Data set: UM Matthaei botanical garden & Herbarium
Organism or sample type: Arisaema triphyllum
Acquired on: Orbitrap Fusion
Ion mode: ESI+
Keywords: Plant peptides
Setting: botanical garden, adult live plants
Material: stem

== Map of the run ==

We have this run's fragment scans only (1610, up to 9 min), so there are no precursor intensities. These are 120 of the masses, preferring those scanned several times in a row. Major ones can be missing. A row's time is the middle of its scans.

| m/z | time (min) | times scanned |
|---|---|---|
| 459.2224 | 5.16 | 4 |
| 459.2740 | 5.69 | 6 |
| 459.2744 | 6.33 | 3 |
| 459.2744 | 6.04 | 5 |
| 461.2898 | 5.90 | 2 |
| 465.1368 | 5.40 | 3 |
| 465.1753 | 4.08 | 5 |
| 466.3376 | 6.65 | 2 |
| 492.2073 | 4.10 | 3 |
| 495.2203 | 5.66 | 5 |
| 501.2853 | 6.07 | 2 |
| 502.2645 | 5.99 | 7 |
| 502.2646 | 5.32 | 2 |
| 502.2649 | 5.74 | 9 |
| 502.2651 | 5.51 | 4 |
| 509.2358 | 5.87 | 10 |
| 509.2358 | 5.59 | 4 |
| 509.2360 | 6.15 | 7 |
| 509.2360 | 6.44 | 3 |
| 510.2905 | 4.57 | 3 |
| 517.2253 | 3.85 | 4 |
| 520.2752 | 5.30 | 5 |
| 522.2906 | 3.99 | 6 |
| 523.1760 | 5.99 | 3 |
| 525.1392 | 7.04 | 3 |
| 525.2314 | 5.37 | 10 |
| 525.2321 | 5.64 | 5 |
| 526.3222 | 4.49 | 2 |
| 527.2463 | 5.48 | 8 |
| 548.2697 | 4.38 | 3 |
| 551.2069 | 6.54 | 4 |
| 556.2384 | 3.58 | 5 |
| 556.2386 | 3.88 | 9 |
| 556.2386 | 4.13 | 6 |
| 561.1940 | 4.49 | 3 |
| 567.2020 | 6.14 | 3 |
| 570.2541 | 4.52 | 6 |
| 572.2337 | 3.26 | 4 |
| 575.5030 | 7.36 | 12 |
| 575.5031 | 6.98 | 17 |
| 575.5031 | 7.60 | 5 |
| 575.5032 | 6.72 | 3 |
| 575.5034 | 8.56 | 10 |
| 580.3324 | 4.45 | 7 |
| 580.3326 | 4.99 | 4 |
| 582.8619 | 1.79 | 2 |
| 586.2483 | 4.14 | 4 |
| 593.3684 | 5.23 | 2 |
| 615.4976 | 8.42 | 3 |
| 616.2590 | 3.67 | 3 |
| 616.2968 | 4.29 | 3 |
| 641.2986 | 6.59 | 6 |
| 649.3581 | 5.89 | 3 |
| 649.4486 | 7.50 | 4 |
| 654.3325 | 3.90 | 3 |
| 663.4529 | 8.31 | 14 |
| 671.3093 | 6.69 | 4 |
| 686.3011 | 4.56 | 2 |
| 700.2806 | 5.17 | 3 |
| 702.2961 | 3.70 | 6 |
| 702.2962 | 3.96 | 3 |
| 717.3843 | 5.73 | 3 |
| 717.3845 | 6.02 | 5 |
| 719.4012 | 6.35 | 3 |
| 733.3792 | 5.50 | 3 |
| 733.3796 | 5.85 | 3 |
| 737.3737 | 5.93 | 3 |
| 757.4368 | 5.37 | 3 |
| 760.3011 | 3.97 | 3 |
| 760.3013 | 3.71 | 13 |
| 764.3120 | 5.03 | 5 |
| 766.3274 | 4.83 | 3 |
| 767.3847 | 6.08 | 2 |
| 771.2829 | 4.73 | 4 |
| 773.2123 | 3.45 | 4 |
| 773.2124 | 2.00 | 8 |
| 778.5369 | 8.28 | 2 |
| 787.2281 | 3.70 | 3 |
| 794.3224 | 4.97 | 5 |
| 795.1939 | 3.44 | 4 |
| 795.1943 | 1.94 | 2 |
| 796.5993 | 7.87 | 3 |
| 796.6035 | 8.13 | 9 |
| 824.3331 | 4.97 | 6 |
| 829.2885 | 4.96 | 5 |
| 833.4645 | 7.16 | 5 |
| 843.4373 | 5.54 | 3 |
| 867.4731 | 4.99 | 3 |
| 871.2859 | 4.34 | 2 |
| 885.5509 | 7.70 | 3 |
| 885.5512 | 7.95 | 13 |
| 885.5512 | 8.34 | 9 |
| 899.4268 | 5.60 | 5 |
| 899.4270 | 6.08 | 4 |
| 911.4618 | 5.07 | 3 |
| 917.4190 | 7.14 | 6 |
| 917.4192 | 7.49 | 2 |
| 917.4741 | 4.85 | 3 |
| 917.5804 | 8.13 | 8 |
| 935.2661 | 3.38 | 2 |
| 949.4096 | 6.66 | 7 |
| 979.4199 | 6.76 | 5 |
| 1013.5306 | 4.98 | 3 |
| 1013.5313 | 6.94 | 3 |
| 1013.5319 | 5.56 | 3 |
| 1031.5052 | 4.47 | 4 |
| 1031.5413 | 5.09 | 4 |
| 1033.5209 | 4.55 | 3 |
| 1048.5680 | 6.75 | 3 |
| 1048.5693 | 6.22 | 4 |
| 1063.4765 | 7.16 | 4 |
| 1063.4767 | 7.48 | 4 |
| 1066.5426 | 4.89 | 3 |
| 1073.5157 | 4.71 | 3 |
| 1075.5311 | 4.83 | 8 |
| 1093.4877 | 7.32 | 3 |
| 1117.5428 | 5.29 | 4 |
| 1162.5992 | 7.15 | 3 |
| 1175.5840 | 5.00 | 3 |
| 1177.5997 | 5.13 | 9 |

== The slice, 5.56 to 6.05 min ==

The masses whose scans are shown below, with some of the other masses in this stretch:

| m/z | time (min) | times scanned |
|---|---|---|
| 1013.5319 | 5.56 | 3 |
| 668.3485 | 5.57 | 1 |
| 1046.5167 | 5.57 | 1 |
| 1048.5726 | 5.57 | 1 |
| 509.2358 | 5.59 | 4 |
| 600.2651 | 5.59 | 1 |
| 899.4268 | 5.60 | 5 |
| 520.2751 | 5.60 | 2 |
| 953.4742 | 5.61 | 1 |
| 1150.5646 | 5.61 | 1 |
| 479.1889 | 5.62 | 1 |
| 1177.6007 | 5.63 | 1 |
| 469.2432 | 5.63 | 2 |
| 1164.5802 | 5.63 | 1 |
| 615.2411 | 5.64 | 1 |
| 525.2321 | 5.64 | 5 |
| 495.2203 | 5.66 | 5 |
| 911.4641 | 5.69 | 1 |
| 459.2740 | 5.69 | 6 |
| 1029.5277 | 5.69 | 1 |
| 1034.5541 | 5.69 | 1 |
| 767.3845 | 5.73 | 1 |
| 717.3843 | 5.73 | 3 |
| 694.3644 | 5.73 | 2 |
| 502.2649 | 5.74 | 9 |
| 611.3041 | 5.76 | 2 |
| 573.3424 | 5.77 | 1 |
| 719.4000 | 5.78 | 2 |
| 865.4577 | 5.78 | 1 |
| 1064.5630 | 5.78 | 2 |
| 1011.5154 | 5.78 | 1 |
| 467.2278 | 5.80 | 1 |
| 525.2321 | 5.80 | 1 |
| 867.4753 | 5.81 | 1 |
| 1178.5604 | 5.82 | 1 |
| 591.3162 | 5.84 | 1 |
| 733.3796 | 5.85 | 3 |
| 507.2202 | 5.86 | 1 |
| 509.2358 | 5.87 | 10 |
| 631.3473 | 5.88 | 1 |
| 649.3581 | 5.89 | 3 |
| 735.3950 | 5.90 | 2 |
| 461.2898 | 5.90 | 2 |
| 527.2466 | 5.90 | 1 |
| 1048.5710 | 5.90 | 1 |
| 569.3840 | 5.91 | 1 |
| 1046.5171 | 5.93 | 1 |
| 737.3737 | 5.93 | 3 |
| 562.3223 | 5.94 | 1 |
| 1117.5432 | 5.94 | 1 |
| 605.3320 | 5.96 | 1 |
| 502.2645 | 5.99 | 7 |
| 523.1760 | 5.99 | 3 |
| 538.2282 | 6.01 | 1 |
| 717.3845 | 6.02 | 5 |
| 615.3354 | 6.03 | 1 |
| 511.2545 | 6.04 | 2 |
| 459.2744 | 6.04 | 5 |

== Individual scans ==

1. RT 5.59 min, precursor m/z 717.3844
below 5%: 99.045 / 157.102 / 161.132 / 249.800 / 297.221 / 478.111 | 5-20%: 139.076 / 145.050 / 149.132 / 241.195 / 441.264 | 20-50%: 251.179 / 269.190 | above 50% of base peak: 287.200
Ranked ion formulas (unconfirmed): C39H57O12+, score 0.74. The first would be C39H56O12 as [M+H]+. If C39H57O12+: fragments: 441.264 C27H37O5+, 287.200 C19H27O2+, 269.190 C19H25O+, 251.179 C19H23+, 241.195 C18H25+, 157.102 C12H13+, 149.132 C11H17+, 145.050 C6H9O4+, 139.076 C8H11O2+, 99.045 C5H7O2+. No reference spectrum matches.

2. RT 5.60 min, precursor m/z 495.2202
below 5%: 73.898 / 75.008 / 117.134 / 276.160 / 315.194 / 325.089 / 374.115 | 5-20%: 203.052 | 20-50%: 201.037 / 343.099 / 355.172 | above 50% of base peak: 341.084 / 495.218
Tentative composition C23H36NaO10+.
Peaks:
  495.218 = precursor
  355.172 = C16H28NaO7+
  343.099 = C13H20NaO9+
  341.084 = C13H18NaO9+
  203.052 = C6H12NaO6+
  201.037 = C6H10NaO6+

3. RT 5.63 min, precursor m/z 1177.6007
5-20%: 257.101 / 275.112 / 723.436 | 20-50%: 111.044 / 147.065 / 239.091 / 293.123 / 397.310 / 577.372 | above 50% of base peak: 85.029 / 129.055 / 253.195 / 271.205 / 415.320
Ion formula C57H93O25+; adduct and structure open. Class: Steroids and steroid derivatives.
Peaks:
  723.436 = C32H67O17+
  415.320 = C27H43O3+
  397.310 = C27H41O2+
  293.123 = C12H21O8+
  275.112 = C12H19O7+
  271.205 = C19H27O+
  257.101 = C12H17O6+
  253.195 = C19H25+
  239.091 = C12H15O5+
  147.065 = C6H11O4+
  129.055 = C6H9O3+
  111.044 = C6H7O2+
  85.029 = C4H5O2+

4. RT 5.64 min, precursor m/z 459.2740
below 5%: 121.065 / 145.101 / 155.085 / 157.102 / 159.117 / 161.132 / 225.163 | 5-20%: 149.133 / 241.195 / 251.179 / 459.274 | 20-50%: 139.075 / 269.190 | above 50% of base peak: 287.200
Ion formula C27H39O6+; adduct and structure open. Class: Steroids and steroid derivatives.
Peaks:
  459.274 = precursor
  287.200 = C19H27O2+
  269.190 = C19H25O+
  251.179 = C19H23+
  241.195 = C18H25+
  149.133 = C11H17+
  139.075 = C8H11O2+

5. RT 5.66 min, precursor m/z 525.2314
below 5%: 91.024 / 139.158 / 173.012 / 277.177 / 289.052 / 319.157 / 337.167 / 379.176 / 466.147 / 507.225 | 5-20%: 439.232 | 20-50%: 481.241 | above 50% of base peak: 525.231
C24H38NaO11+; most likely C24H38O11 as [M+Na]+. No structure assigned.
Peaks:
  525.231 = precursor
  481.241 = C23H38NaO9+ (CO2 lost)
  277.177 = C15H26NaO3+

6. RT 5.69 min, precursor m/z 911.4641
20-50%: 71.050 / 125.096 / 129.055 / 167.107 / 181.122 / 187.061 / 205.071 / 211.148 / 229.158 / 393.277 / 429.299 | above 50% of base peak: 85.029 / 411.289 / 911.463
Ion formula C46H71O18+; adduct and structure open. Class: Steroids and steroid derivatives.
Peaks:
  911.463 = precursor
  429.299 = C27H41O4+
  411.289 = C27H39O3+
  229.158 = C16H21O+
  211.148 = C16H19+
  205.071 = C8H13O6+
  187.061 = C8H11O5+
  181.122 = C11H17O2+
  167.107 = C10H15O2+
  129.055 = C6H9O3+
  125.096 = C8H13O+
  85.029 = C4H5O2+
  71.050 = C4H7O+

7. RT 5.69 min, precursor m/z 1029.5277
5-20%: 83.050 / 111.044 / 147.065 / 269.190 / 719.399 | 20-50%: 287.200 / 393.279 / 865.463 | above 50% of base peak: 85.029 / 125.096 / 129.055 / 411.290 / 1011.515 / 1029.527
Ion formula C51H81O21+; adduct and structure open. Class: Steroids and steroid derivatives.
Peaks:
  1029.527 = precursor
  1011.515 = C51H79O20+ (H2O lost)
  865.463 = C38H73O21+
  719.399 = C39H59O12+
  411.290 = C27H39O3+
  393.279 = C27H37O2+
  287.200 = C19H27O2+
  269.190 = C19H25O+
  147.065 = C6H11O4+
  129.055 = C6H9O3+
  125.096 = C8H13O+
  111.044 = C6H7O2+
  85.029 = C4H5O2+
  83.050 = C5H7O+

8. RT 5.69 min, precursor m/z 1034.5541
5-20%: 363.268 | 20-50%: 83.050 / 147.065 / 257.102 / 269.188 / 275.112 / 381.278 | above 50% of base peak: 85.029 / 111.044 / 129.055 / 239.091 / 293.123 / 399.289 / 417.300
C50H84NO21+; most likely C50H80O21 as [M+NH4]+. No structure assigned.
Chance of each structure for C50H80O21 [M+NH4]+:
  0.11 CC1OC(OC2C(C)OC(OC3C(CO)OC(OC4CCC5(C)C(=CCC6C5CCC5(C)C6CC6OC7(CCCCO7)C(C)C65O)C4)C(OC4OC(C)C(O)C(O)C4O)C3O)C(O)C2O)C(O)C(O)C1O (in silico)
  0.09 CC1OC(OC2C(C)OC(OC3C(C)OC(OC4C(OC5CCC6(C)C(=CCC7C6CCC6(C)C7CC7OC8(CCCCO8)C(C)C76O)C5)OC(CO)C(O)C4O)C(O)C3O)C(O)C2O)C(O)C(O)C1O
  0.09 COC1OC(OC2CCC3(C)C(=CCC4C3CCC3(C)C4CC4OC5(CCC(C)CO5)C(O)C43)C2)C(O)C(O)C1OC1OC(C)C(OC2OC(C)C(O)C(O)C2O)C(OC2OC(C)C(O)C(O)C2O)C1O
  0.71 none of these
Peaks:
  417.300 = C26H41O4+
  399.289 = C26H39O3+
  381.278 = C26H37O2+
  363.268 = C26H35O+
  293.123 = C12H21O8+
  275.112 = C12H19O7+
  257.102 = C12H17O6+
  239.091 = C12H15O5+
  147.065 = C6H11O4+
  129.055 = C6H9O3+
  111.044 = C6H7O2+
  85.029 = C4H5O2+
  83.050 = C5H7O+

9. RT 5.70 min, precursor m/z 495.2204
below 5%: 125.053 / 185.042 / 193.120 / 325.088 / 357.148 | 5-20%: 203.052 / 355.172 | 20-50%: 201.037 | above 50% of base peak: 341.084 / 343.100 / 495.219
Tentative composition C23H36NaO10+.
Peaks:
  495.219 = precursor
  355.172 = C16H28NaO7+
  343.100 = C13H20NaO9+
  341.084 = C13H18NaO9+
  203.052 = C6H12NaO6+
  201.037 = C6H10NaO6+
  185.042 = C6H10NaO5+

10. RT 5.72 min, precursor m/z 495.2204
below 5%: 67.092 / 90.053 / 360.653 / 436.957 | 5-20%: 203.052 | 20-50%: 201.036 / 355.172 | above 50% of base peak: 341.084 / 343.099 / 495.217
Ranked ion formulas (unconfirmed): C23H36NaO10+, score 0.12. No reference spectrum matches.

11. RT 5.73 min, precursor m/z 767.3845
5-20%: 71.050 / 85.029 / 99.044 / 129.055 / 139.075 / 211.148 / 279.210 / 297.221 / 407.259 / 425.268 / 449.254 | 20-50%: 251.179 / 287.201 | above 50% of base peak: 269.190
Ion formula C39H59O15+; adduct and structure open. Class: Steroids and steroid derivatives.
Peaks:
  449.254 = C25H37O7+
  425.268 = C27H37O4+
  407.259 = C27H35O3+
  297.221 = C21H29O+
  287.201 = C19H27O2+
  279.210 = C21H27+
  269.190 = C19H25O+
  251.179 = C19H23+
  211.148 = C16H19+
  139.075 = C8H11O2+
  129.055 = C6H9O3+
  99.044 = C5H7O2+
  85.029 = C4H5O2+
  71.050 = C4H7O+

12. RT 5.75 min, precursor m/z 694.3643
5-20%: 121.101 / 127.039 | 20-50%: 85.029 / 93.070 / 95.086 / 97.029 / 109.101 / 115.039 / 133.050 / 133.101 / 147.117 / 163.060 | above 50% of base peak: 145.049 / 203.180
C32H56NO15+; most likely C32H52O15 as [M+NH4]+. No structure assigned.
Peaks:
  203.180 = C15H23+
  163.060 = C6H11O5+
  147.117 = C11H15+
  145.049 = C6H9O4+
  133.101 = C10H13+
  133.050 = C5H9O4+
  127.039 = C6H7O3+
  121.101 = C9H13+
  115.039 = C5H7O3+
  109.101 = C8H13+
  97.029 = C5H5O2+
  95.086 = C7H11+
  93.070 = C7H9+
  85.029 = C4H5O2+

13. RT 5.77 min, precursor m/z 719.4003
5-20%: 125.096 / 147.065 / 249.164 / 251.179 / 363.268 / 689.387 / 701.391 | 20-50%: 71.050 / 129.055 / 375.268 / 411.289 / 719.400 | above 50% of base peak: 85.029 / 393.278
Ion formula C39H59O12+; adduct and structure open.
Peaks:
  719.400 = precursor
  701.391 = C39H57O11+ (H2O lost)
  689.387 = C38H57O11+ (CH2O lost)
  411.289 = C27H39O3+
  393.278 = C27H37O2+
  375.268 = C27H35O+
  363.268 = C26H35O+
  251.179 = C19H23+
  249.164 = C19H21+
  147.065 = C6H11O4+
  129.055 = C6H9O3+
  125.096 = C8H13O+
  85.029 = C4H5O2+
  71.050 = C4H7O+

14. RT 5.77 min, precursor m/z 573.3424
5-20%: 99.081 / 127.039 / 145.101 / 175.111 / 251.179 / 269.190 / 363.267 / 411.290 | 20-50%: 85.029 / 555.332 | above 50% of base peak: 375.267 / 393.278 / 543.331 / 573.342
Ion formula C33H49O8+; adduct and structure open.
Peaks:
  573.342 = precursor
  555.332 = C33H47O7+ (H2O lost)
  543.331 = C32H47O7+ (CH2O lost)
  411.290 = C27H39O3+
  393.278 = C27H37O2+
  375.267 = C27H35O+
  269.190 = C19H25O+
  251.179 = C19H23+
  175.111 = C12H15O+
  145.101 = C11H13+
  127.039 = C6H7O3+
  99.081 = C6H11O+
  85.029 = C4H5O2+

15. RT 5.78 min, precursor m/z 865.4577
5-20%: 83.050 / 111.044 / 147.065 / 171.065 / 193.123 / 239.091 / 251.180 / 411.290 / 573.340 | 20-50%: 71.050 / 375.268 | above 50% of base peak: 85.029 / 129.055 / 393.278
Tentative composition C45H69O16+. Class: Steroids and steroid derivatives.
Peaks:
  573.340 = C33H49O8+
  411.290 = C27H39O3+
  393.278 = C27H37O2+
  375.268 = C27H35O+
  251.180 = C19H23+
  239.091 = C12H15O5+
  193.123 = C12H17O2+
  171.065 = C8H11O4+
  147.065 = C6H11O4+
  129.055 = C6H9O3+
  111.044 = C6H7O2+
  85.029 = C4H5O2+
  83.050 = C5H7O+
  71.050 = C4H7O+

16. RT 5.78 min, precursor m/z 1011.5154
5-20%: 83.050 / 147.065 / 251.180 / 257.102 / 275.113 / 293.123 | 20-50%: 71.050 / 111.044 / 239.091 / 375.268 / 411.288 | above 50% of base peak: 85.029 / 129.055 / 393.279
[M+H-2H2O]+ of C51H82O22; a weak lead is CC1COC2(CC1O)OC1CC3C4CC=C5CC(OC6OC(CO)C(OC7OC(C)C(OC8OC(CO)C(O)C(O)C8O)C(O)C7O)C(O)C6OC6OC(C)C(O)C(O)C6O)CCC5(C)C4CCC3(C)C1C2C or something close to it. Class: Steroids and steroid derivatives.
Peaks:
  411.288 = C27H39O3+
  393.279 = C27H37O2+
  375.268 = C27H35O+
  293.123 = C12H21O8+
  275.113 = C12H19O7+
  257.102 = C12H17O6+
  251.180 = C19H23+
  239.091 = C12H15O5+
  147.065 = C6H11O4+
  129.055 = C6H9O3+
  111.044 = C6H7O2+
  85.029 = C4H5O2+
  83.050 = C5H7O+
  71.050 = C4H7O+

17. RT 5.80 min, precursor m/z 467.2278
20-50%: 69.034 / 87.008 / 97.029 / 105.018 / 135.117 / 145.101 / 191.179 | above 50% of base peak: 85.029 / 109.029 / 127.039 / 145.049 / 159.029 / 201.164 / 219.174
Ion formula C24H35O9+; adduct and structure open.
Peaks:
  219.174 = C15H23O+
  201.164 = C15H21+
  191.179 = C14H23+
  159.029 = C6H7O5+
  145.101 = C11H13+
  145.049 = C6H9O4+
  135.117 = C10H15+
  127.039 = C6H7O3+
  109.029 = C6H5O2+
  105.018 = C3H5O4+
  97.029 = C5H5O2+
  87.008 = C3H3O3+
  85.029 = C4H5O2+
  69.034 = C4H5O+

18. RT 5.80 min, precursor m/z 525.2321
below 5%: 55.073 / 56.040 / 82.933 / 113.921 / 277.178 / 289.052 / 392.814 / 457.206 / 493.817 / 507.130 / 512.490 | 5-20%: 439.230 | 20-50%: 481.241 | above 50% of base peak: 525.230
C24H38NaO11+; most likely C24H38O11 as [M+Na]+. No structure assigned.
Peaks:
  525.230 = precursor
  481.241 = C23H38NaO9+ (CO2 lost)
  439.230 = C21H36NaO8+ (C3H2O3 lost)
  289.052 = C9H14NaO9+
  277.178 = C15H26NaO3+

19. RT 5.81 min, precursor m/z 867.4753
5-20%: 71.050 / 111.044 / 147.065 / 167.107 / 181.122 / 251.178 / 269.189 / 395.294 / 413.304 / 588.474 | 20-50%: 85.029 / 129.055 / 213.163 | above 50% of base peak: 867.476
Ion formula C45H71O16+; adduct and structure open. Class: Steroids and steroid derivatives.
Peaks:
  867.476 = precursor
  588.474 = C37H64O5+•
  413.304 = C27H41O3+
  395.294 = C27H39O2+
  269.189 = C19H25O+
  213.163 = C16H21+
  181.122 = C11H17O2+
  167.107 = C10H15O2+
  147.065 = C6H11O4+
  129.055 = C6H9O3+
  111.044 = C6H7O2+
  85.029 = C4H5O2+
  71.050 = C4H7O+

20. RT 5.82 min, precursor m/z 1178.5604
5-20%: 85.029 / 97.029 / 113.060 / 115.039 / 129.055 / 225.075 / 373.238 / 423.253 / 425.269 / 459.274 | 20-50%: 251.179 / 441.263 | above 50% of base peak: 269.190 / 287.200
C55H88NO26+; most likely C55H84O26 as [M+NH4]+. No structure assigned. A better scan would help confirm this.
Peaks:
  459.274 = C27H39O6+
  441.263 = C27H37O5+
  425.269 = C27H37O4+
  423.253 = C27H35O4+
  373.238 = C23H33O4+
  287.200 = C19H27O2+
  269.190 = C19H25O+
  251.179 = C19H23+
  225.075 = C11H13O5+
  129.055 = C6H9O3+
  115.039 = C5H7O3+
  113.060 = C6H9O2+
  97.029 = C5H5O2+
  85.029 = C4H5O2+

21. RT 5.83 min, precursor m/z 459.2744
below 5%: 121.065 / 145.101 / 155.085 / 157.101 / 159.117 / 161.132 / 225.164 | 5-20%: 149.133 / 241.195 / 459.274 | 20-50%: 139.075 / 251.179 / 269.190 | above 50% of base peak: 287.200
C27H39O6+; most likely C27H38O6 as [M+H]+. No structure assigned. Class: Steroids and steroid derivatives.
Peaks:
  459.274 = precursor
  287.200 = C19H27O2+
  269.190 = C19H25O+
  251.179 = C19H23+
  241.195 = C18H25+
  149.133 = C11H17+
  139.075 = C8H11O2+

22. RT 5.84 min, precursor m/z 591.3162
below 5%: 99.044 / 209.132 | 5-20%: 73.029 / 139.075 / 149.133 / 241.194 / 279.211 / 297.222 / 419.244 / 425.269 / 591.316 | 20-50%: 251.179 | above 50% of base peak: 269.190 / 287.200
Ion formula C32H47O10+; adduct and structure open.
Peaks:
  591.316 = precursor
  425.269 = C27H37O4+
  419.244 = C24H35O6+
  297.222 = C21H29O+
  287.200 = C19H27O2+
  279.211 = C21H27+
  269.190 = C19H25O+
  251.179 = C19H23+
  241.194 = C18H25+
  209.132 = C16H17+
  149.133 = C11H17+
  139.075 = C8H11O2+
  99.044 = C5H7O2+
  73.029 = C3H5O2+

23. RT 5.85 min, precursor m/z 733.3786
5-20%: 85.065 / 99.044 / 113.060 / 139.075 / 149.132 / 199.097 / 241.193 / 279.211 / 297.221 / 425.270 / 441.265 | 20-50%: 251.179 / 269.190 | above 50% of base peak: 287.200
Tentative composition C39H57O13+.
Peaks:
  441.265 = C27H37O5+
  425.270 = C27H37O4+
  297.221 = C21H29O+
  287.200 = C19H27O2+
  279.211 = C21H27+
  269.190 = C19H25O+
  251.179 = C19H23+
  199.097 = C10H15O4+
  149.132 = C11H17+
  139.075 = C8H11O2+
  113.060 = C6H9O2+
  99.044 = C5H7O2+
  85.065 = C5H9O+

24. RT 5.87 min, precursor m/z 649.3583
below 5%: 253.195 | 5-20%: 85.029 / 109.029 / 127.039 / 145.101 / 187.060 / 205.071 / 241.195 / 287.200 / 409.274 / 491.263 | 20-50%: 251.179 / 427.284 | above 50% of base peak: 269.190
C35H53O11+; most likely C35H52O11 as [M+H]+. No structure assigned. Class: Steroids and steroid derivatives.
Peaks:
  491.263 = C27H39O8+
  427.284 = C27H39O4+
  409.274 = C27H37O3+
  287.200 = C19H27O2+
  269.190 = C19H25O+
  253.195 = C19H25+
  251.179 = C19H23+
  241.195 = C18H25+
  205.071 = C8H13O6+
  187.060 = C8H11O5+
  145.101 = C11H13+
  127.039 = C6H7O3+
  109.029 = C6H5O2+
  85.029 = C4H5O2+

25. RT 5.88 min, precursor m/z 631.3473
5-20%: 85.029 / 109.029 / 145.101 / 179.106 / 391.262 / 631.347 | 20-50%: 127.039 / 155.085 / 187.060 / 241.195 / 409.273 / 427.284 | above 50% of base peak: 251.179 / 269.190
Appears at about the same time as scan 24, and the two masses fit one molecule, C35H52O11, as [M+H]+ there and [M+H-H2O]+ here. So this ion is probably C35H51O10+.
Peaks:
  631.347 = precursor
  427.284 = C27H39O4+
  409.273 = C27H37O3+
  391.262 = C27H35O2+
  269.190 = C19H25O+
  251.179 = C19H23+
  241.195 = C18H25+
  187.060 = C8H11O5+
  179.106 = C11H15O2+
  155.085 = C12H11+
  145.101 = C11H13+
  127.039 = C6H7O3+
  109.029 = C6H5O2+
  85.029 = C4H5O2+

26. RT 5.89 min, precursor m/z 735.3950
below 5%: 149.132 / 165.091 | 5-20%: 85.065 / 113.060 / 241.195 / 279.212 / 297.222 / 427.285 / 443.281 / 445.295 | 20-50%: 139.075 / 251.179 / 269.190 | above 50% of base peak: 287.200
Tentative composition C39H59O13+.
Peaks:
  445.295 = C27H41O5+
  427.285 = C27H39O4+
  297.222 = C21H29O+
  287.200 = C19H27O2+
  279.212 = C21H27+
  269.190 = C19H25O+
  251.179 = C19H23+
  241.195 = C18H25+
  165.091 = C10H13O2+
  149.132 = C11H17+
  139.075 = C8H11O2+
  113.060 = C6H9O2+
  85.065 = C5H9O+

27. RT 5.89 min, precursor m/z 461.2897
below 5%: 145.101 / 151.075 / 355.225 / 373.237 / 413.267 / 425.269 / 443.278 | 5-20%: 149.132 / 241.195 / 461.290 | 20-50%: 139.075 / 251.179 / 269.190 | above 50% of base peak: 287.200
Ion formula C27H41O6+; adduct and structure open. Class: Steroids and steroid derivatives.
Peaks:
  461.290 = precursor
  443.278 = C27H39O5+ (H2O lost)
  425.269 = C27H37O4+ (2 H2O lost)
  413.267 = C26H37O4+ (CH4O2 lost)
  287.200 = C19H27O2+
  269.190 = C19H25O+
  251.179 = C19H23+
  241.195 = C18H25+
  149.132 = C11H17+
  139.075 = C8H11O2+

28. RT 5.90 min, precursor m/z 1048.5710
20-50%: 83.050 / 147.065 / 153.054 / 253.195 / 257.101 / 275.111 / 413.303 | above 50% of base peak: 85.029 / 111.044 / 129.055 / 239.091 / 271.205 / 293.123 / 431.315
Likely Chonglou Saponin VII, CC1CCC2(OC1)OC1CC3C4CC=C5CC(OC6OC(CO)C(OC7OC(C)C(OC8OC(C)C(O)C(O)C8O)C(O)C7O)C(O)C6OC6OC(C)C(O)C(O)C6O)CCC5(C)C4CCC3(C)C1(O)C2C or a close isomer (C51H82O21, [M+NH4]+). Class: Steroids and steroid derivatives.
Peaks:
  431.315 = C27H43O4+
  413.303 = C27H41O3+
  293.123 = C12H21O8+
  271.205 = C19H27O+
  257.101 = C12H17O6+
  253.195 = C19H25+
  239.091 = C12H15O5+
  153.054 = C8H9O3+
  147.065 = C6H11O4+
  129.055 = C6H9O3+
  111.044 = C6H7O2+
  85.029 = C4H5O2+
  83.050 = C5H7O+

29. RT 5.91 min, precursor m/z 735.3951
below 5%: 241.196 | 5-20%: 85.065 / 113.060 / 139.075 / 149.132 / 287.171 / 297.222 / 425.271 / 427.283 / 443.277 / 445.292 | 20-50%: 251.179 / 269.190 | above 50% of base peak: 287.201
Tentative composition C39H59O13+.
Peaks:
  427.283 = C27H39O4+
  297.222 = C21H29O+
  287.201 = C19H27O2+
  269.190 = C19H25O+
  251.179 = C19H23+
  241.196 = C18H25+
  149.132 = C11H17+
  139.075 = C8H11O2+
  113.060 = C6H9O2+
  85.065 = C5H9O+

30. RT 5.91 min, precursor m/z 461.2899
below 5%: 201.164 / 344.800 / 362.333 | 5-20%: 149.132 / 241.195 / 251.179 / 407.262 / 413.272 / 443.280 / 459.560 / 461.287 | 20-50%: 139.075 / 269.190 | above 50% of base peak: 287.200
C27H41O6+; most likely C27H40O6 as [M+H]+. No structure assigned. Class: Steroids and steroid derivatives.
Peaks:
  461.287 = precursor
  443.280 = C27H39O5+ (H2O lost)
  287.200 = C19H27O2+
  269.190 = C19H25O+
  251.179 = C19H23+
  241.195 = C18H25+
  201.164 = C15H21+
  149.132 = C11H17+
  139.075 = C8H11O2+

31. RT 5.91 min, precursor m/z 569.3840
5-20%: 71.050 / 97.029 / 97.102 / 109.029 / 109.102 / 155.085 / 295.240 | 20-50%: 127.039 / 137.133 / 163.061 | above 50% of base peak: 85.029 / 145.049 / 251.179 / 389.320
Tentative composition C35H53O6+.
Peaks:
  389.320 = C29H41+
  251.179 = C19H23+
  163.061 = C6H11O5+
  155.085 = C12H11+
  145.049 = C6H9O4+
  137.133 = C10H17+
  127.039 = C6H7O3+
  109.102 = C8H13+
  109.029 = C6H5O2+
  97.102 = C7H13+
  97.029 = C5H5O2+
  85.029 = C4H5O2+
  71.050 = C4H7O+

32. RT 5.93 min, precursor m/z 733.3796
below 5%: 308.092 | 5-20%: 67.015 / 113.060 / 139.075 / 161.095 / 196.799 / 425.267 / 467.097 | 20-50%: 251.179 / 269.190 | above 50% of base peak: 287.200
Tentative composition C39H57O13+.
Peaks:
  425.267 = C27H37O4+
  287.200 = C19H27O2+
  269.190 = C19H25O+
  251.179 = C19H23+
  139.075 = C8H11O2+
  113.060 = C6H9O2+

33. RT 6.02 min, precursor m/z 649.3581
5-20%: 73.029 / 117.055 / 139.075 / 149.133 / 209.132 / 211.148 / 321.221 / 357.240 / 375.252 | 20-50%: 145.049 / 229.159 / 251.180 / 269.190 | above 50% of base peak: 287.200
Tentative composition C35H53O11+.
Peaks:
  375.252 = C23H35O4+
  321.221 = C23H29O+
  287.200 = C19H27O2+
  269.190 = C19H25O+
  251.180 = C19H23+
  229.159 = C16H21O+
  211.148 = C16H19+
  209.132 = C16H17+
  149.133 = C11H17+
  145.049 = C6H9O4+
  139.075 = C8H11O2+
  117.055 = C5H9O3+
  73.029 = C3H5O2+

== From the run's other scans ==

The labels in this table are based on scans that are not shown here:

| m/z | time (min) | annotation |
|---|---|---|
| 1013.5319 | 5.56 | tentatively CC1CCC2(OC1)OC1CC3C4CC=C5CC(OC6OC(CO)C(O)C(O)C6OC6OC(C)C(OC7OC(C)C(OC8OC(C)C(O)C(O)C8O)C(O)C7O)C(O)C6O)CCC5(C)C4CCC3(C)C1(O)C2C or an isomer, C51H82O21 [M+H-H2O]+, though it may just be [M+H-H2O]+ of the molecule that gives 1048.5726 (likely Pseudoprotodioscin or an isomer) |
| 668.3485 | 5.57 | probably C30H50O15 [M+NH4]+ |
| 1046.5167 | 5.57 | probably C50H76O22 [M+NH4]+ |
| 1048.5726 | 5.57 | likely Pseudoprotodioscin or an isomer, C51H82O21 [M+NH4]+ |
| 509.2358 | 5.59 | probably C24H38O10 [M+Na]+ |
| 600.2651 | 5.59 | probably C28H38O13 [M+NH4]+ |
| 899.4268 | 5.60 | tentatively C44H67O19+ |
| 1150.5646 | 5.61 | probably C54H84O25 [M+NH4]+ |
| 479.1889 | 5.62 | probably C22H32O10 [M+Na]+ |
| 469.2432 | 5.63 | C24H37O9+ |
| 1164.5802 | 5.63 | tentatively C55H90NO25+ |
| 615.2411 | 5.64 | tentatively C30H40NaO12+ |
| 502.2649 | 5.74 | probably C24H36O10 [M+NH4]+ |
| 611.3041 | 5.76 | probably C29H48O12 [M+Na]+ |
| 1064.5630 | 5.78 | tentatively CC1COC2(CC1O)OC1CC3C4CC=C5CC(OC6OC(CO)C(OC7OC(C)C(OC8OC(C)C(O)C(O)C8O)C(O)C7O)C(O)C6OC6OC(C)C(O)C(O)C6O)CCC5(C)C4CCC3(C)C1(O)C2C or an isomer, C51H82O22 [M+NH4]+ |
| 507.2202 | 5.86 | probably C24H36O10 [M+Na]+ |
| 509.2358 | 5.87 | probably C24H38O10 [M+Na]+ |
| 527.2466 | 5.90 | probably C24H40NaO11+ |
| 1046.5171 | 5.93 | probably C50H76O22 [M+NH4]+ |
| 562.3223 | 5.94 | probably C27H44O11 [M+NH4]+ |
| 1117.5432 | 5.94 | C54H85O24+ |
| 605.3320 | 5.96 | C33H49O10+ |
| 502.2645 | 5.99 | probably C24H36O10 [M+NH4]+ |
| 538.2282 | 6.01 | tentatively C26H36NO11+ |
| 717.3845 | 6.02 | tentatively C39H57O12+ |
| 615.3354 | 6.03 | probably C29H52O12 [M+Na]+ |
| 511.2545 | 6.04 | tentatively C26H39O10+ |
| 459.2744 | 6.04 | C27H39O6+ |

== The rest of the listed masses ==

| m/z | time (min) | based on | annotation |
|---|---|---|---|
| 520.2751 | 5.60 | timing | probably [M+NH4]+ of the molecule that gives 525.2321 (C24H38O11) |
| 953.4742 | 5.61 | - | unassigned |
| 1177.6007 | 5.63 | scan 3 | C57H93O25+ |
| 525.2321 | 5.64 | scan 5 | probably C24H38O11 [M+Na]+ |
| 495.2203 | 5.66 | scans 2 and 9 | tentatively C23H36NaO10+ |
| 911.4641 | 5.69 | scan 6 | C46H71O18+ |
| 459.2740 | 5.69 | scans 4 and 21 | probably C27H38O6 [M+H]+ |
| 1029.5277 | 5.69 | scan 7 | C51H81O21+ |
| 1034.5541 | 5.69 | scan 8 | probably C50H80O21 [M+NH4]+ |
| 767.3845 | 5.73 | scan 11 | C39H59O15+ |
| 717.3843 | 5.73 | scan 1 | unassigned |
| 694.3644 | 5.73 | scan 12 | probably C32H52O15 [M+NH4]+ |
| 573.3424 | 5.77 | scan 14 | C33H49O8+ |
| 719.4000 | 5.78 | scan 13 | C39H59O12+ |
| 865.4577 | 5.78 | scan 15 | tentatively C45H69O16+ |
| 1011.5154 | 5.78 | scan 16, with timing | tentatively CC1COC2(CC1O)OC1CC3C4CC=C5CC(OC6OC(CO)C(OC7OC(C)C(OC8OC(CO)C(O)C(O)C8O)C(O)C7O)C(O)C6OC6OC(C)C(O)C(O)C6O)CCC5(C)C4CCC3(C)C1C2C or an isomer, C51H82O22 [M+H-2H2O]+, though it may just be [M+H-2H2O]+ of the molecule that gives 1064.5630 (C51H82O22) |
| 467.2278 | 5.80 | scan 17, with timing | probably [M+H-H2O]+ of the molecule that gives 502.2649 (C24H36O10) |
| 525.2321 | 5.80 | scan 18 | probably C24H38O11 [M+Na]+ |
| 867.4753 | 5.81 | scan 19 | C45H71O16+ |
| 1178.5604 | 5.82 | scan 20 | probably C55H84O26 [M+NH4]+ |
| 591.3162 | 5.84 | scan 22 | C32H47O10+ |
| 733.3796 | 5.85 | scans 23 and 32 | tentatively C39H57O13+ |
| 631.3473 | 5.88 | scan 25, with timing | probably [M+H-H2O]+ of the molecule that gives 649.3581 (C35H52O11) |
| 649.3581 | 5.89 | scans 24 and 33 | probably C35H52O11 [M+H]+ |
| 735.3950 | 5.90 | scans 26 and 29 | tentatively C39H59O13+ |
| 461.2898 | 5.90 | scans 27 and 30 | probably C27H40O6 [M+H]+ |
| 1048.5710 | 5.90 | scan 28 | likely Chonglou Saponin VII or an isomer, C51H82O21 [M+NH4]+ |
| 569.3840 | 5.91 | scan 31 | tentatively C35H53O6+ |
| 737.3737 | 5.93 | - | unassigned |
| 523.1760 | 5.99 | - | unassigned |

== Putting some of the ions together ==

- At 5.64 min, 2 masses probably come from one molecule, C24H38O11: 525.2321 [M+Na]+ and 520.2751 [M+NH4]+.
- At 5.74 min, 2 masses probably come from one molecule, C24H36O10: 502.2649 [M+NH4]+ and 467.2278 [M+H-H2O]+.
- At 5.89 min, 2 masses probably come from one molecule, C35H52O11: 649.3581 [M+H]+ and 631.3473 [M+H-H2O]+.